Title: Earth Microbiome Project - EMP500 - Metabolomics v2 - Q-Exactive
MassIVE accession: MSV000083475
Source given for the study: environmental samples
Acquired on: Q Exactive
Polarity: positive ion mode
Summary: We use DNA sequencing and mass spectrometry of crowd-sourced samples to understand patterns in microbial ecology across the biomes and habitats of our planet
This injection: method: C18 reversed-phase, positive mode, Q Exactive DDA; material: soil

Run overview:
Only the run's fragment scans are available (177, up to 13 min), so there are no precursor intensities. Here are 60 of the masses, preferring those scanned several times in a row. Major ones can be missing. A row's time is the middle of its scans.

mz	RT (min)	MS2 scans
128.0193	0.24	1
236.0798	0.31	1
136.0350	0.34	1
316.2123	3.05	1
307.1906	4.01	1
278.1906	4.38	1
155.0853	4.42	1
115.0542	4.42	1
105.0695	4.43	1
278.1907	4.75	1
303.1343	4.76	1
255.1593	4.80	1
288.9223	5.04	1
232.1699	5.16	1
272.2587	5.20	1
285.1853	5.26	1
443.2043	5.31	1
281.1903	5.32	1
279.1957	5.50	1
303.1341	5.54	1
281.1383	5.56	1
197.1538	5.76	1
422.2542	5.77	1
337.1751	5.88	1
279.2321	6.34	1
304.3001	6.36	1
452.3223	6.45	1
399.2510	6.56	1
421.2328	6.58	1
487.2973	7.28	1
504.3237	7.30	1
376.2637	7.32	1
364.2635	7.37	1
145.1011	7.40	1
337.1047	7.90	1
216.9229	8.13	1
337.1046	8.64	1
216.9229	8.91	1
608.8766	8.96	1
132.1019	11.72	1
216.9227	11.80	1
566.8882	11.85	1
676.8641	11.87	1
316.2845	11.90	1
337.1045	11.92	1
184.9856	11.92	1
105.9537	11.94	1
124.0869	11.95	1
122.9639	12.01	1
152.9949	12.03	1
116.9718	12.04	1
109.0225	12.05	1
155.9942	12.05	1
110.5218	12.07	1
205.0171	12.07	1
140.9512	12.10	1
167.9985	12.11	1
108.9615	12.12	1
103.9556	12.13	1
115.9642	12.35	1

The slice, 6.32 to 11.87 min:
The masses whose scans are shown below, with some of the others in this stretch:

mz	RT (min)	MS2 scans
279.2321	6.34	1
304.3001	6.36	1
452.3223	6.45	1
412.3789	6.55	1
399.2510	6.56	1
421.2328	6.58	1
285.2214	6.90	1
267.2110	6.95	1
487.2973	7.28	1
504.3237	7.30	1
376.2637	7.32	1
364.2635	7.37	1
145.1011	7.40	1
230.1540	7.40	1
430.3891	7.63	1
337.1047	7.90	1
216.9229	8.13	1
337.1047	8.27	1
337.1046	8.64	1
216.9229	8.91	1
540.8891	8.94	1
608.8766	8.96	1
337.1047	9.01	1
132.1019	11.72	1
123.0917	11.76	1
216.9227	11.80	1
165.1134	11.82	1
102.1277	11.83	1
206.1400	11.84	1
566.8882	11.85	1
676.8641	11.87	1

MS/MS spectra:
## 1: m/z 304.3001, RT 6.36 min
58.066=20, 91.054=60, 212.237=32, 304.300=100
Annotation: Peaks explained: 212.237 C14H30N+, 91.054 C7H7+, 58.066 C3H8N+. [M]+ of C21H38N: Benzododecinium, CCCCCCCCCCCC[N+](C)(C)Cc1ccccc1, or an isomer much like it. Class: Benzene and substituted derivatives.

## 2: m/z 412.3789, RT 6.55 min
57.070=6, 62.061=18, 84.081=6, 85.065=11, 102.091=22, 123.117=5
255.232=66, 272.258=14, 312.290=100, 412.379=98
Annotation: Fragment formulas: 312.290 C19H38NO2+, 255.232 C16H31O2+, 102.091 C5H12NO+. C25H50NO3+; most likely C25H49NO3 as [M+H]+. No structure assigned. Class: Fatty Acyls.
Ranked candidates for C25H49NO3 [M+H]+: 0.18 CCCCCCCCCCCCCC(=O)OCCN1C(C)(C)CC(O)CC1(C)C (in silico); 0.82 none of these

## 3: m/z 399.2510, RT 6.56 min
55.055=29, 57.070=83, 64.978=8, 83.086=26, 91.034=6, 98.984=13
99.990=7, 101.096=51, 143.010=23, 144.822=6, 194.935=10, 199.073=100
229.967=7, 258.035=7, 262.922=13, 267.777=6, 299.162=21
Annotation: Fragments: 199.073 C6H16O5P+, 101.096 C6H13O+, 57.070 C4H9+, 55.055 C4H7+. C18H39O7P, seen as [M+H]+; assigned to Tri(butoxyethyl)phosphate, CCCCOCCOP(=O)(OCCOCCCC)OCCOCCCC. Class: Organic phosphoric acids and derivatives.
Ranked candidates for C18H39O7P [M+H]+: 0.95 Tri(butoxyethyl)phosphate, CCCCOCCOP(=O)(OCCOCCCC)OCCOCCCC; 0.05 none of these

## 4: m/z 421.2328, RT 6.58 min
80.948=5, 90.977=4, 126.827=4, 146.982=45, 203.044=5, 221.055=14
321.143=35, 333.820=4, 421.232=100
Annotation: Appears at about the same time as scan 3, and together they fit one molecule, C18H39O7P, as [M+H]+ there and [M+Na]+ here. So this ion is probably C18H39NaO7P+.
Ranked candidates for C18H39O7P [M+Na]+: 0.17 Tri(butoxyethyl)phosphate, CCCCOCCOP(=O)(OCCOCCCC)OCCOCCCC; 0.83 none of these

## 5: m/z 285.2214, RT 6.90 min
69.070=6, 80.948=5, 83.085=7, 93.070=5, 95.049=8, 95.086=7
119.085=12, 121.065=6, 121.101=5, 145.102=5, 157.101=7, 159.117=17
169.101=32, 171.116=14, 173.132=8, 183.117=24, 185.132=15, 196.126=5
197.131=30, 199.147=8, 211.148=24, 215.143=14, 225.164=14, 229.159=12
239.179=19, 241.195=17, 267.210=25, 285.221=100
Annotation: Fragments: 267.210 C20H27+, 239.179 C18H23+, 211.148 C16H19+, 183.117 C14H15+, 169.101 C13H13+, 159.117 C12H15+. Composition C20H29O+; not identified further.

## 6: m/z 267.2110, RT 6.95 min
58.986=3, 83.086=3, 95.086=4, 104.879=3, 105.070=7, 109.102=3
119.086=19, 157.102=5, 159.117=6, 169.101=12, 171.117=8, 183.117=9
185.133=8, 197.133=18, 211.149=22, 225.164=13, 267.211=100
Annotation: Mass differences fit C3H6 to 225.164, C4H8 to 211.149. Assigned product ions: 197.133 C15H17+, 119.086 C9H11+. Composition C20H27+; not identified further.

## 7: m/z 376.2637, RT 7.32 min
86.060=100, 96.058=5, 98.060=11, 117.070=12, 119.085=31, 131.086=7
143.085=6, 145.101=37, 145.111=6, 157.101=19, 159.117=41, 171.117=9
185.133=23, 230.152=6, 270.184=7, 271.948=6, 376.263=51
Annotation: Assigned product ions: 185.133 C14H17+, 159.117 C12H15+, 157.101 C12H13+, 145.101 C11H13+, 119.085 C9H11+, 86.060 C4H8NO+. Ion formula probably C26H34NO+.

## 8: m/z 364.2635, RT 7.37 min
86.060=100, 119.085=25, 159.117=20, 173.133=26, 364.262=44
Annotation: Fragment formulas: 173.133 C13H17+, 159.117 C12H15+, 119.085 C9H11+, 86.060 C4H8NO+. Composition C25H34NO+; not identified further.

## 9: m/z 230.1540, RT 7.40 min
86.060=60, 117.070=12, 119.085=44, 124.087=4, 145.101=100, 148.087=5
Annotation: Fragments: 145.101 C11H13+, 86.060 C4H8NO+. Composition C15H20NO+; not identified further.

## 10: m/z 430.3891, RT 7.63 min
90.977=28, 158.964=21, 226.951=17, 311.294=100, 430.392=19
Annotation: Tentatively bis(2-hydroxyethyl)-methyl-(2-octadecanoyloxyethyl)azanium, CCCCCCCCCCCCCCCCCC(=O)OCC[N+](C)(CCO)CCO or a related isomer (C25H52NO4, [M]+). A better scan would help confirm this.

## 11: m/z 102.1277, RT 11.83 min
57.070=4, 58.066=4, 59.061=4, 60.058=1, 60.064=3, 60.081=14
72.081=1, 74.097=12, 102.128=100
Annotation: Assigned product ions: 74.097 C4H12N+, 60.081 C3H10N+. Composition C6H16N+; not identified further. Class: Organonitrogen compounds.

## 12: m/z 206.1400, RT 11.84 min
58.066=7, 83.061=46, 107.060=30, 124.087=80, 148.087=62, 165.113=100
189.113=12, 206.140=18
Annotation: Assigned product ions: 165.113 C8H13N4+, 124.087 C6H10N3+. Composition C10H16N5+; not identified further.

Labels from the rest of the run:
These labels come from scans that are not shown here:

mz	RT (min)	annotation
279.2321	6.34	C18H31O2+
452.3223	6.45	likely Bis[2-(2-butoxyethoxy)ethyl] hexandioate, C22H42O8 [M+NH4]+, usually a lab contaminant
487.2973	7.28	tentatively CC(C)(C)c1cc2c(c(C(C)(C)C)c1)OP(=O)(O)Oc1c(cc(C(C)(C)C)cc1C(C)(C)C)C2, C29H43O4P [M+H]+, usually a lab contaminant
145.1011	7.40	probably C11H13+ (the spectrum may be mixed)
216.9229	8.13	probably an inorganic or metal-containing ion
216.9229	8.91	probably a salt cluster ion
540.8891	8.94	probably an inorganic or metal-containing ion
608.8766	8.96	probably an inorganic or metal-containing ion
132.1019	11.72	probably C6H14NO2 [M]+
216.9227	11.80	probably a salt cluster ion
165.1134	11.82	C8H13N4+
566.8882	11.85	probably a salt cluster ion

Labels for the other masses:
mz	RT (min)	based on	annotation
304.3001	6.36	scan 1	Benzododecinium or an isomer, C21H38N [M]+, usually a lab contaminant
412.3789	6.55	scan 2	probably C25H49NO3 [M+H]+
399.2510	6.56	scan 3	Tri(butoxyethyl)phosphate, C18H39O7P [M+H]+, usually a lab contaminant
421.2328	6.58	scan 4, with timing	probably [M+Na]+ of the molecule that gives 399.2510 (Tri(butoxyethyl)phosphate), usually a lab contaminant
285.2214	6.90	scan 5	C20H29O+
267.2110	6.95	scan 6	C20H27+
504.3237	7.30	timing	probably [M+NH4]+ of the molecule that gives 487.2973 (C29H43O4P), usually a lab contaminant
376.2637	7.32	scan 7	tentatively C26H34NO+
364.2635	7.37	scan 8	C25H34NO+
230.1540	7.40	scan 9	C15H20NO+
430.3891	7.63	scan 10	tentatively bis(2-hydroxyethyl)-methyl-(2-octadecanoyloxyethyl)azanium or an isomer, C25H52NO4 [M]+, usually a lab contaminant
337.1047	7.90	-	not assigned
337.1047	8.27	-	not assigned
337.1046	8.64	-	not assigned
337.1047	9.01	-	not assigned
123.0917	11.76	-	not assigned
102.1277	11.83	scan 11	C6H16N+
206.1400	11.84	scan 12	C10H16N5+
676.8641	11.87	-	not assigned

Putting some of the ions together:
- At 6.56 min, 2 masses probably come from one molecule, Tri(butoxyethyl)phosphate (C18H39O7P), usually a lab contaminant: 399.2510 [M+H]+ and 421.2328 [M+Na]+.
- At 7.28 min, 2 masses probably come from one molecule, tentatively CC(C)(C)c1cc2c(c(C(C)(C)C)c1)OP(=O)(O)Oc1c(cc(C(C)(C)C)cc1C(C)(C)C)C2 (C29H43O4P), usually a lab contaminant: 487.2973 [M+H]+ and 504.3237 [M+NH4]+.